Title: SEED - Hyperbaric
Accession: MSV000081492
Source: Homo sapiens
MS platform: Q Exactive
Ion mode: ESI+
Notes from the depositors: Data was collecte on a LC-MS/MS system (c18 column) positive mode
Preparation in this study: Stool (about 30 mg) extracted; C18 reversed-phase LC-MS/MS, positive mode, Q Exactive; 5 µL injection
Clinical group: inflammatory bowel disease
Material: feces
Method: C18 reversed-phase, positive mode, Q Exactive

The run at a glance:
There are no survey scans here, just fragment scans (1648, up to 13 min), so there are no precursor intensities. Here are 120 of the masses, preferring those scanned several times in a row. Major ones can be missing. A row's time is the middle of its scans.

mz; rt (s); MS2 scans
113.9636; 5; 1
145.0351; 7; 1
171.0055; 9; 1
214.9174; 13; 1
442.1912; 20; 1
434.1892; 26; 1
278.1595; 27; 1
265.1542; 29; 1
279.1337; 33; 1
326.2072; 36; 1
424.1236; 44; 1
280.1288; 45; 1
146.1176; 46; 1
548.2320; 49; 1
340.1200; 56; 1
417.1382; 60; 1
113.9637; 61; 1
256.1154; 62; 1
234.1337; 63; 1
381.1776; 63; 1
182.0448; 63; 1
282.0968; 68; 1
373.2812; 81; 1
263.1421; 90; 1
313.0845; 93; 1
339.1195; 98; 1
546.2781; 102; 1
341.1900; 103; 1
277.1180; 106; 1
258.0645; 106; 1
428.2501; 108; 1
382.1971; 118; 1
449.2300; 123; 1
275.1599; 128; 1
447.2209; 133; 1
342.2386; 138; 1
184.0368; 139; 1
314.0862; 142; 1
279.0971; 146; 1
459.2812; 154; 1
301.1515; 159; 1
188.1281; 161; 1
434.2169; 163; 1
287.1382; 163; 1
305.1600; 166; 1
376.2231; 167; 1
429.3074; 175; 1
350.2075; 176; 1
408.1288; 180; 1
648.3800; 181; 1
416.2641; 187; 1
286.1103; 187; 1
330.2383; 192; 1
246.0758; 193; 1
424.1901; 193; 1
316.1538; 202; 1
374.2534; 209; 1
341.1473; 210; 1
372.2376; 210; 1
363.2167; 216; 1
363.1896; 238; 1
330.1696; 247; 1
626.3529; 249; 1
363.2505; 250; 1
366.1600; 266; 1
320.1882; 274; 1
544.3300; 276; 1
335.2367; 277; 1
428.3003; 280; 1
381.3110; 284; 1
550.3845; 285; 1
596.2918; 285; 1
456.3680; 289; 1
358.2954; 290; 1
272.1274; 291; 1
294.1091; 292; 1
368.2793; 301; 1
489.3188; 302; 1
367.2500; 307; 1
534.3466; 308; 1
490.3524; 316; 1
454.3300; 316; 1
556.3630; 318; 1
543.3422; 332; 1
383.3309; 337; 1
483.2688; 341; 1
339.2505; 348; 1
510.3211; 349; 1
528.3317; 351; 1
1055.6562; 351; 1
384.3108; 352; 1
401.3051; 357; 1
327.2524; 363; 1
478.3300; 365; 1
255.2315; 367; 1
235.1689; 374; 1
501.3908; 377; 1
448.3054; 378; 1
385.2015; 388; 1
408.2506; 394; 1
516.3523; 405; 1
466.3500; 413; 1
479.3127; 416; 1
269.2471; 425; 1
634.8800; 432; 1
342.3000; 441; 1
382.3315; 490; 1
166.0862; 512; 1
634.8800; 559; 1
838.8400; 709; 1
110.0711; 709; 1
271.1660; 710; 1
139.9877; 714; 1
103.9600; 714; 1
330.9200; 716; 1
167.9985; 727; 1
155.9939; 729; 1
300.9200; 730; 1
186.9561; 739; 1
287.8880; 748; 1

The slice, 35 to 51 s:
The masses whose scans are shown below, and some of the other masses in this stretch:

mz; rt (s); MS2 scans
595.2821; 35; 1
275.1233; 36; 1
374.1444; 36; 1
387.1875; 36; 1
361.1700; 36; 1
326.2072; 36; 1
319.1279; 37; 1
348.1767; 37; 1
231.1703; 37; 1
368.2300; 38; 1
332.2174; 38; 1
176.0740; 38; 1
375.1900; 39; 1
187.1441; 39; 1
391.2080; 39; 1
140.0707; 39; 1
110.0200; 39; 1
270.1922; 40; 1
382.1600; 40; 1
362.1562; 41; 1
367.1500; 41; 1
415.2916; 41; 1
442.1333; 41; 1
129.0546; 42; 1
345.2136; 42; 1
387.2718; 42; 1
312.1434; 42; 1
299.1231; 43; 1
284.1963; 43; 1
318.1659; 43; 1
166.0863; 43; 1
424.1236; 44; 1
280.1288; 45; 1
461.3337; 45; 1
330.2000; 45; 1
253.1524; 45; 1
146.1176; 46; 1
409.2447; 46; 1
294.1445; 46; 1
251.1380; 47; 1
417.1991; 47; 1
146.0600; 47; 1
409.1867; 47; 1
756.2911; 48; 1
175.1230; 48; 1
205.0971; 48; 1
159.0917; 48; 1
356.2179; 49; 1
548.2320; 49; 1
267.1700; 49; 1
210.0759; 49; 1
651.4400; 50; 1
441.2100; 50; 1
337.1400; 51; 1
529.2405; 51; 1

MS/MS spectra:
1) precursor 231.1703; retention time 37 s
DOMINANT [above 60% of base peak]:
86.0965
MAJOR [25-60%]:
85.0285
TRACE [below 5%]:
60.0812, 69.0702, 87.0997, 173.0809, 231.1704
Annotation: Ion C11H23N2O3+, likely [M+H]+ of C11H22N2O3; structure open.
Structure candidates for C11H22N2O3 [M+H]+, most likely first:
H-Ile-Val-OH, CCC(C)C(N)C(=O)NC(C(=O)O)C(C)C, p=11%
Leucylvaline, CC(C)CC(N)C(=O)NC(C(=O)O)C(C)C, p=5%
other, p=84%

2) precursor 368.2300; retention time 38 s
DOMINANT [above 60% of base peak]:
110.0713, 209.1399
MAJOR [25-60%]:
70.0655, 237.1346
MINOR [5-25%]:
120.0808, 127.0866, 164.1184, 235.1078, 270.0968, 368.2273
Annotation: Ion C17H30N5O4+, likely [M+H]+ of C17H29N5O4; structure open.
Structure candidates for C17H29N5O4 [M+H]+, most likely first:
CCC(C)C(NC(=O)C(NC(=O)C(N)Cc1cnc[nH]1)C(C)C)C(=O)O, p=17%
CC(C)CC(NC(=O)C(NC(=O)C(N)Cc1cnc[nH]1)C(C)C)C(=O)O, p=6%
other, p=77%

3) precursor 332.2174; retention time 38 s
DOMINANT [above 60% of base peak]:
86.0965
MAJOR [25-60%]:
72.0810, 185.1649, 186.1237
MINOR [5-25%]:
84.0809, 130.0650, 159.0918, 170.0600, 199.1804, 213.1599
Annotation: Ion C15H30N3O5+, likely [M+H]+ of C15H29N3O5; structure open.

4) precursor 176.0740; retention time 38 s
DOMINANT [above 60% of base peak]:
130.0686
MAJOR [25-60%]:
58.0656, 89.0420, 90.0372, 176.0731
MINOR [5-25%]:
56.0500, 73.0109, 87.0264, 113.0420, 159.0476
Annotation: Ion formula C7H14NO2S+; adduct and structure open. Class: Carboxylic acids and derivatives.

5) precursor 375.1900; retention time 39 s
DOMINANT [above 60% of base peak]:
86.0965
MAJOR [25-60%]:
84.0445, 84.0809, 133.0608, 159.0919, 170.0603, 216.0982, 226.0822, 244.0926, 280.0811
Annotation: Low-mass fragments fit 159.0919 C10H11N2+, 86.0965 C5H12N+, 84.0809 C5H10N+, 84.0445 C4H6NO+. No confident formula. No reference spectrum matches.

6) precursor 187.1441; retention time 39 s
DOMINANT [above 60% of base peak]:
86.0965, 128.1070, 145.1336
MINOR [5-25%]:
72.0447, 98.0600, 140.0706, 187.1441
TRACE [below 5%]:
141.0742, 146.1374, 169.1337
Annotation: C9H18N2O2, seen as [M+H]+. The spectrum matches N-(5-acetamidopentyl)acetamide, CC(=O)NCCCCCNC(C)=O (MSI level 2).

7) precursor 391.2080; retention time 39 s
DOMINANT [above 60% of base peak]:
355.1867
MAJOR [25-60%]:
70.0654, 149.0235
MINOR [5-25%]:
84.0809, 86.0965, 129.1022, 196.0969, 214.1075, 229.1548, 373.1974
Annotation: Ion C17H31N2O8+, likely [M+H]+ of C17H30N2O8; structure open. Class: Carboxylic acids and derivatives.
Structure candidates for C17H30N2O8 [M+H]+, most likely first:
CC(C)CC(NC(=O)C1CCCN1CC(=O)C(O)C(O)C(O)CO)C(=O)O (in silico), p=6%
CCC(C)C(NC(=O)C1CCCN1CC(=O)C(O)C(O)C(O)CO)C(=O)O (in silico), p=5%
other, p=89%

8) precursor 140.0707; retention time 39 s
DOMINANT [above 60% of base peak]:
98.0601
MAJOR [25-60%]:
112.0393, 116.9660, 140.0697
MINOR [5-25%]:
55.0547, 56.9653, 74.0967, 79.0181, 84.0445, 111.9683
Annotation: Ion formula C7H10NO2+; adduct and structure open.

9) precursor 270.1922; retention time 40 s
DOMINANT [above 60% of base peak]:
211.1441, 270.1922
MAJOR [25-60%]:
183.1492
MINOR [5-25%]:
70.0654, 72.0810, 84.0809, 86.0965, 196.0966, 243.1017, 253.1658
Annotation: Ion C12H24N5O2+, likely [M+H]+ of C12H23N5O2; structure open.
Structure candidates for C12H23N5O2 [M+H]+, most likely first:
cyclo(L-Leu-Arg), CC(C)CC1NC(=O)C(CCCNC(=N)N)NC1=O, p=36%
CCC(C)C1NC(=O)C(CCCNC(=N)N)NC1=O (in silico), p=8%
other, p=56%

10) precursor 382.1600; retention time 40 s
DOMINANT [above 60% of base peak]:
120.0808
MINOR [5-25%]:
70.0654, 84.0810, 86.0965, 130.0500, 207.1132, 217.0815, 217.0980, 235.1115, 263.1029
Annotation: Ion C17H24N3O7+, likely [M+H]+ of C17H23N3O7; structure open. This scan alone may not settle the call.
Structure candidates for C17H23N3O7 [M+H]+, most likely first:
Phe-Glu-Ser, NC(Cc1ccccc1)C(=O)NC(CCC(=O)O)C(=O)NC(CO)C(=O)O, p=20%
Glu-Phe-Ser, NC(CCC(=O)O)C(=O)NC(Cc1ccccc1)C(=O)NC(CO)C(=O)O, p=8%
other, p=72%

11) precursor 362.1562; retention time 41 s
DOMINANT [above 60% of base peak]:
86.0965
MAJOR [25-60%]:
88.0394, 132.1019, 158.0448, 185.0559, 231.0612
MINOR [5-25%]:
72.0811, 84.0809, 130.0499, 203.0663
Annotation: Ion C14H24N3O8+, likely [M+H]+ of C14H23N3O8; structure open.
Structure candidates for C14H23N3O8 [M+H]+, most likely first:
Asp-Asp-Ile, CCC(C)C(NC(=O)C(CC(=O)O)NC(=O)C(N)CC(=O)O)C(=O)O, p=12%
Asp-Asp-Leu, CC(C)CC(NC(=O)C(CC(=O)O)NC(=O)C(N)CC(=O)O)C(=O)O, p=11%
other, p=77%

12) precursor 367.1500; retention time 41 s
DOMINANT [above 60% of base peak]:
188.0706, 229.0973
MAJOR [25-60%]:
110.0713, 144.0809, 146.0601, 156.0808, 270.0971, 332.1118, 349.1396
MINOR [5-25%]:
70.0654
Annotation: Neutral losses: H2O to 349.1396. Tentatively 1-beta-D-Glucopyranosyl-L-tryptophan, NC(Cc1cn(C2OC(CO)C(O)C(O)C2O)c2ccccc12)C(=O)O or a related isomer (C17H22N2O7, [M+H]+).
Structure candidates for C17H22N2O7 [M+H]+, most likely first:
1-beta-D-Glucopyranosyl-L-tryptophan, NC(Cc1cn(C2OC(CO)C(O)C(O)C2O)c2ccccc12)C(=O)O, p=16%
Tryptophan 2-C-mannoside, NC(Cc1c(C2OC(CO)C(O)C(O)C2O)[nH]c2ccccc12)C(=O)O, p=4%
other, p=80%

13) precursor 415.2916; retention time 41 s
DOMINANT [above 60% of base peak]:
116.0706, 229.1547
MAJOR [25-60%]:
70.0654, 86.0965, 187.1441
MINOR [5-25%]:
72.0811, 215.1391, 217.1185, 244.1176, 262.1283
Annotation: Ion formula probably C20H39N4O5+. This ion alone may not settle the call.

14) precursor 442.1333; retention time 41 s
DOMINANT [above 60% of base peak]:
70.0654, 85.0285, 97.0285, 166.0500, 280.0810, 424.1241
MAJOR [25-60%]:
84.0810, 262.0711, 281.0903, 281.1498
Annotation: Ion formula probably C19H24NO11+.

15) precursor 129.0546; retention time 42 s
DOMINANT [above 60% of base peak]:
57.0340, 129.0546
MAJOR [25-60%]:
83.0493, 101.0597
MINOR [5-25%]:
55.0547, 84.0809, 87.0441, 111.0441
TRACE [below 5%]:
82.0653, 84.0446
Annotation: Ion C6H9O3+, likely [M+H]+ of C6H8O3; structure open.

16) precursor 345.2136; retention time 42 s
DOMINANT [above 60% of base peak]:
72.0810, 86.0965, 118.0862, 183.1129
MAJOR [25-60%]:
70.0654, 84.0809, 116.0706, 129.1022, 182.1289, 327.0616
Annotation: Tentatively Gln-Val-Val, CC(C)C(NC(=O)C(NC(=O)C(N)CCC(N)=O)C(C)C)C(=O)O or a related isomer (C15H28N4O5, [M+H]+).
Structure candidates for C15H28N4O5 [M+H]+, most likely first:
Gln-Val-Val, CC(C)C(NC(=O)C(NC(=O)C(N)CCC(N)=O)C(C)C)C(=O)O, p=39%
other, p=61%

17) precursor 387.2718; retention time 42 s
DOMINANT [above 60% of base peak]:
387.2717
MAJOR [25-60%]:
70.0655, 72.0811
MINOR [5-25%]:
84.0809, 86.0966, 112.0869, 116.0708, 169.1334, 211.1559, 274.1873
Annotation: Ion C17H35N6O4+, likely [M+H]+ of C17H34N6O4; structure open.
Structure candidates for C17H34N6O4 [M+H]+, most likely first:
Arg-Val-Ile, CCC(C)C(NC(=O)C(NC(=O)C(N)CCCN=C(N)N)C(C)C)C(=O)O, p=17%
Arg-Val-Leu, CC(C)CC(NC(=O)C(NC(=O)C(N)CCCN=C(N)N)C(C)C)C(=O)O, p=9%
other, p=74%

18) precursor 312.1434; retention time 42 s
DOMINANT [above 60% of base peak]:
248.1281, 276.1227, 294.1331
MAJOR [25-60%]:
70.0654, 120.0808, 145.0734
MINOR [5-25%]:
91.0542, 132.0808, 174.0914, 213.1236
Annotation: Ion C15H22NO6+, likely [M+H]+ of C15H21NO6; structure open.
Structure candidates for C15H21NO6 [M+H]+, most likely first:
CC1OC(O)(CNC(Cc2ccccc2)C(=O)O)C(O)C1O (in silico), p=13%
other, p=87%

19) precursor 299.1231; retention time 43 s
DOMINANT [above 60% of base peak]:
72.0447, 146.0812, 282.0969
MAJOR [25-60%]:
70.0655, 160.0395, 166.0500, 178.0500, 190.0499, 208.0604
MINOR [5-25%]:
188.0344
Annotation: Neutral losses: NH3 to 282.0969, C3H9NO2 to 208.0604. Ion formula probably C13H19N2O6+. This scan alone may not settle the call.

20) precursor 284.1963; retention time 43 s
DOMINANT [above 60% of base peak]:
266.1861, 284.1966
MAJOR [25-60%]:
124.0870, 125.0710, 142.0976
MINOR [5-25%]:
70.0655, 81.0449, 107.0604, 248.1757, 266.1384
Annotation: Ion C14H26N3O3+, likely [M+H]+ of C14H25N3O3; structure open.
Structure candidates for C14H25N3O3 [M+H]+, most likely first:
CCCCCC(O)CC(=O)NC(CO)Cc1cnc[nH]1 (in silico), p=7%
CCC(O)CCCCC(=O)NC(CO)Cc1cnc[nH]1 (in silico), p=3%
O=C(CCCCCCCO)NC(CO)Cc1cnc[nH]1 (in silico), p=3%
other, p=87%

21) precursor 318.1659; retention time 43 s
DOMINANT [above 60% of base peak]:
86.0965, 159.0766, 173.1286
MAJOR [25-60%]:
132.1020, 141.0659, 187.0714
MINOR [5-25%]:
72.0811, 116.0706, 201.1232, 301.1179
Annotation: Ion C13H24N3O6+, likely [M+H]+ of C13H23N3O6; structure open.

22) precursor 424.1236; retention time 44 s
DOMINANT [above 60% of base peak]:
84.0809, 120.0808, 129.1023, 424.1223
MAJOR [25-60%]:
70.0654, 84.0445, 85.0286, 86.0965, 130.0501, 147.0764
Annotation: Ion formula probably C19H22NO10+. This ion alone may not settle the call.

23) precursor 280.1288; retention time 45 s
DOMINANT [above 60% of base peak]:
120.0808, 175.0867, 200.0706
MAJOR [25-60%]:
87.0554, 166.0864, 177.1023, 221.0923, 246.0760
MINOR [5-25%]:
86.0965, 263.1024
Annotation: Putatively asparaginyl-phenylalanine (C13H17N3O4, [M+H]+): NC(=O)CC(N)C(=O)NC(Cc1ccccc1)C(=O)O A positional isomer or stereoisomer could give the same spectrum.

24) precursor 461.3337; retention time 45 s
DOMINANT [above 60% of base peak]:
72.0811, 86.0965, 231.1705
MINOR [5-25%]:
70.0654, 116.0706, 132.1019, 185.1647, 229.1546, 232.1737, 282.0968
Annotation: Ion formula C22H45N4O6+; adduct and structure open.

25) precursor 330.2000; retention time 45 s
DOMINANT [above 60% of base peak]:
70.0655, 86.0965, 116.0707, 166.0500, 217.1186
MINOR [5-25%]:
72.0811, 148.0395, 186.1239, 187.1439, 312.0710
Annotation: Tentatively Ile-Thr-Pro, CCC(C)C(N)C(=O)NC(C(=O)N1CCCC1C(=O)O)C(C)O or a related isomer (C15H27N3O5, [M+H]+). Class: Carboxylic acids and derivatives.
Structure candidates for C15H27N3O5 [M+H]+, most likely first:
Ile-Thr-Pro, CCC(C)C(N)C(=O)NC(C(=O)N1CCCC1C(=O)O)C(C)O, p=9%
Leu-Thr-Pro, CC(C)CC(N)C(=O)NC(C(=O)N1CCCC1C(=O)O)C(C)O, p=7%
other, p=84%

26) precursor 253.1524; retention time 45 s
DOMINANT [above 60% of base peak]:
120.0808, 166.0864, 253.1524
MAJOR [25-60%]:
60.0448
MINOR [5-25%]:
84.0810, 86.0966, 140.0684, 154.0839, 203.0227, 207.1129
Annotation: Ion formula probably C11H22N2NaO3+.

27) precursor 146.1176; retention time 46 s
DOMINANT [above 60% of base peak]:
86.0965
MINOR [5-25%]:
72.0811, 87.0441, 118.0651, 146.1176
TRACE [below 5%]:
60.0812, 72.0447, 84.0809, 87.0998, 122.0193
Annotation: Ion formula C7H16NO2+; adduct and structure open.

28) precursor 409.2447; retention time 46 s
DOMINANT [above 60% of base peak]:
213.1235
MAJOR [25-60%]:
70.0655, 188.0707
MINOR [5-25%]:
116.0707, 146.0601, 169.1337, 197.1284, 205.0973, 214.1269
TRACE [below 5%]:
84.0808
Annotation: Low-mass fragments fit 169.1337 C9H17N2O+, 116.0707 C5H10NO2+, 70.0655 C4H8N+. Tentative formulas, best first: C20H33N4O5+, score 0.27. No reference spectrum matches.

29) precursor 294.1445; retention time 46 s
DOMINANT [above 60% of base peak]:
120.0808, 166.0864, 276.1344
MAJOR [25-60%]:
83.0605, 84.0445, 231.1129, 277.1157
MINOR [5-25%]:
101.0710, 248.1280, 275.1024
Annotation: Neutral losses: H2O to 276.1344. Tentatively Gln-Phe, NC(=O)CCC(N)C(=O)NC(Cc1ccccc1)C(=O)O or a related isomer (C14H19N3O4, [M+H]+).

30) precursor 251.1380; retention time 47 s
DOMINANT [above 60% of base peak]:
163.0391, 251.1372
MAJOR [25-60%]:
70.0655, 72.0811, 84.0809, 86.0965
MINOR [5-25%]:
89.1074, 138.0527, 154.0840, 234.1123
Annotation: Neutral losses: NH3 to 234.1123. Low-mass fragments fit 89.1074 C4H13N2+, 86.0965 C5H12N+, 84.0809 C5H10N+, 72.0811 C4H10N+, 70.0655 C4H8N+. Tentative formulas, best first: C13H19N2O3+, score 0.69. Top candidate: [M+H]+ of C13H18N2O3. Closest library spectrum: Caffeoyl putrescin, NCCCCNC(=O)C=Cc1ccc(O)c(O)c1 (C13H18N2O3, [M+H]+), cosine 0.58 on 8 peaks; too weak to name it.

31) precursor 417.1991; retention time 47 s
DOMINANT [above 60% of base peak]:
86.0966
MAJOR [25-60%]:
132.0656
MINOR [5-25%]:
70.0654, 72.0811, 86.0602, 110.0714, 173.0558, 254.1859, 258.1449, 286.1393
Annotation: Ion C17H29N4O8+, likely [M+H]+ of C17H28N4O8; structure open.
Structure candidates for C17H28N4O8 [M+H]+, most likely first:
CCC(C)C(NC(=O)C(CC(=O)O)NC(=O)CN)C(=O)N1CC(O)CC1C(=O)O (in silico), p=15%
CC(C)CC(NC(=O)C(CC(=O)O)NC(=O)CN)C(=O)N1CC(O)CC1C(=O)O (in silico), p=4%
other, p=81%

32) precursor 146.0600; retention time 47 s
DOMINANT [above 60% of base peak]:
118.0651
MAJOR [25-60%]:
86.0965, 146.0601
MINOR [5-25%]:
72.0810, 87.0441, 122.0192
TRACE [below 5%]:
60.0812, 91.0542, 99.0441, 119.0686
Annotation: Neutral losses: CO to 118.0651. Ion formula C9H8NO+; adduct and structure open. This scan alone may not settle the call.

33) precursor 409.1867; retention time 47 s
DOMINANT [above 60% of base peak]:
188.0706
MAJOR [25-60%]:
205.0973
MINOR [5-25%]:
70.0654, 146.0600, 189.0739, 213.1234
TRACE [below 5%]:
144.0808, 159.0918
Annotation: Ion formula C22H25N4O4+; adduct and structure open.

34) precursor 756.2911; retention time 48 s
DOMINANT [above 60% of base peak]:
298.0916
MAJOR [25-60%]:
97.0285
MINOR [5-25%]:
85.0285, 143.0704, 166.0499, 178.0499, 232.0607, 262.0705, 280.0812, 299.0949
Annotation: Ion formula probably C31H50NO20+.

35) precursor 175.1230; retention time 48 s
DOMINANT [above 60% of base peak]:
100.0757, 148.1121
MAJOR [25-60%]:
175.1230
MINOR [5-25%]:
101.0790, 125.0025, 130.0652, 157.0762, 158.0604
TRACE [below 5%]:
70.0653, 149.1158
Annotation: Neutral losses: HCN to 148.1121. Ion formula probably C11H15N2+. This scan alone may not settle the call.

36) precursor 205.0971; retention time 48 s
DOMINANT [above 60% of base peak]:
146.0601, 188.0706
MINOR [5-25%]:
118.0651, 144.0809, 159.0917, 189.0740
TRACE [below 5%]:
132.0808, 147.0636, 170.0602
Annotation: C11H12N2O2, seen as [M+H]+. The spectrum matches Tryptophan, NC(Cc1c[nH]c2ccccc12)C(=O)O (MSI level 2). Could also be O=C(O)CNCc1c[nH]c2ccccc12.

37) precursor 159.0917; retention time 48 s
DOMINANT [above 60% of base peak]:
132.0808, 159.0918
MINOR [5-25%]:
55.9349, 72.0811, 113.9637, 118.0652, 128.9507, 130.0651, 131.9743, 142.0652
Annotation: Ion formula C10H11N2+; adduct and structure open.

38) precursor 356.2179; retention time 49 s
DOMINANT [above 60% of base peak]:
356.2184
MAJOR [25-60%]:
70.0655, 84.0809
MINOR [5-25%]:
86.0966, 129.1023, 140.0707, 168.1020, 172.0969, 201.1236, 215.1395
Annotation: Ion formula probably C17H30N3O5+.

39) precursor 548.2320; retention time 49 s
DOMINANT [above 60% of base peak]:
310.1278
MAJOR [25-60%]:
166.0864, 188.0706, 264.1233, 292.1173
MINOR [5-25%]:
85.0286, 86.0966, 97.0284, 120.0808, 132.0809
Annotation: Ion formula probably C24H38NO13+.

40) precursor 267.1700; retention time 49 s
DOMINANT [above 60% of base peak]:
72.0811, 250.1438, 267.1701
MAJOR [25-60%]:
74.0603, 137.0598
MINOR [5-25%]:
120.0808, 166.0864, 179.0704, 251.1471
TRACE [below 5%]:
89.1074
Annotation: Neutral losses: NH3 to 250.1438. [M+H]+ of C14H22N2O3, probably COc1cc(CCC(=O)NCCCCN)ccc1O.
Structure candidates for C14H22N2O3 [M+H]+, most likely first:
COc1cc(CCC(=O)NCCCCN)ccc1O, p=75%
other, p=25%

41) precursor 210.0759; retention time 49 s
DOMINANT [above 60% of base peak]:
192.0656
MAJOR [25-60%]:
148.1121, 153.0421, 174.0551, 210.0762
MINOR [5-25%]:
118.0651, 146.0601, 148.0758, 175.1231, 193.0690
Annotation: Ion C10H12NO4+, likely [M+H]+ of C10H11NO4; structure open.
Structure candidates for C10H11NO4 [M+H]+, most likely first:
CC(=O)CNc1cc(C(=O)O)ccc1O, p=24%
other, p=76%

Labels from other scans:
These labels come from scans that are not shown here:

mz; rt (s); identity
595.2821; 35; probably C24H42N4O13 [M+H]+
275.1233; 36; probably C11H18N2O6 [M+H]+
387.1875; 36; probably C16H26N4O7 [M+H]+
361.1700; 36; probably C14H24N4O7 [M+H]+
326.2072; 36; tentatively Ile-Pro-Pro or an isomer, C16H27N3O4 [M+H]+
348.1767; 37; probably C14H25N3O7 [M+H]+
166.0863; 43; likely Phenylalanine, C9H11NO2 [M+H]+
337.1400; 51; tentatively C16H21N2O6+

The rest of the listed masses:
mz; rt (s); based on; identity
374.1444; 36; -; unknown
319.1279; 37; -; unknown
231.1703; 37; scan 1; probably C11H22N2O3 [M+H]+
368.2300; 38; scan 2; probably C17H29N5O4 [M+H]+
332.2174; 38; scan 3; probably C15H29N3O5 [M+H]+
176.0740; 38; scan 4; C7H14NO2S+
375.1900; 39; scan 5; unknown
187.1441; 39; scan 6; putatively N-(5-acetamidopentyl)acetamide, C9H18N2O2 [M+H]+
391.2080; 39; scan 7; probably C17H30N2O8 [M+H]+
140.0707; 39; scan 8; C7H10NO2+
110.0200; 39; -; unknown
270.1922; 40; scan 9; probably C12H23N5O2 [M+H]+
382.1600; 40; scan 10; probably C17H23N3O7 [M+H]+
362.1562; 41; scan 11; probably C14H23N3O8 [M+H]+
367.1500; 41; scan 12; tentatively 1-beta-D-Glucopyranosyl-L-tryptophan or an isomer, C17H22N2O7 [M+H]+
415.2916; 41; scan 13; tentatively C20H39N4O5+
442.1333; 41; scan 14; tentatively C19H24NO11+
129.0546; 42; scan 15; probably C6H8O3 [M+H]+
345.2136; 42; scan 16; tentatively Gln-Val-Val or an isomer, C15H28N4O5 [M+H]+
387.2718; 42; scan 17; probably C17H34N6O4 [M+H]+
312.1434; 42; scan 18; probably C15H21NO6 [M+H]+
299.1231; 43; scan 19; tentatively C13H19N2O6+
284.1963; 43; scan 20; probably C14H25N3O3 [M+H]+
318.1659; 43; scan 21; probably C13H23N3O6 [M+H]+
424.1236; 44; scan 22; tentatively C19H22NO10+
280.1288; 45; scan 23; putatively asparaginyl-phenylalanine, C13H17N3O4 [M+H]+
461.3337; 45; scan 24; C22H45N4O6+
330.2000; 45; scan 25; tentatively Ile-Thr-Pro or an isomer, C15H27N3O5 [M+H]+
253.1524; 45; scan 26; tentatively C11H22N2NaO3+
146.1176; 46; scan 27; C7H16NO2+
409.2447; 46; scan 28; unknown
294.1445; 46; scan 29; tentatively Gln-Phe or an isomer, C14H19N3O4 [M+H]+
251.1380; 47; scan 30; unknown
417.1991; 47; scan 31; probably C17H28N4O8 [M+H]+
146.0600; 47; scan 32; probably C9H8NO+
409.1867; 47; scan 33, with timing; probably [2M+H]+ of the molecule that gives 205.0971 (putatively Tryptophan or an isomer)
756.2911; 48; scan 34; tentatively C31H50NO20+
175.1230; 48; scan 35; tentatively C11H15N2+
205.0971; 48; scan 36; putatively Tryptophan or an isomer, C11H12N2O2 [M+H]+
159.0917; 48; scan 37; C10H11N2+
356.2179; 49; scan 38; tentatively C17H30N3O5+
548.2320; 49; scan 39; tentatively C24H38NO13+
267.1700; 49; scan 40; likely COc1cc(CCC(=O)NCCCCN)ccc1O, C14H22N2O3 [M+H]+
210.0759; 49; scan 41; probably C10H11NO4 [M+H]+
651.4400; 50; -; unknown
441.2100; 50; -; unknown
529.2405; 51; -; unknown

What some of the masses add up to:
- At 48 s, 2 masses probably come from one molecule, putatively Tryptophan or an isomer (C11H12N2O2): 205.0971 [M+H]+ and 409.1867 [2M+H]+.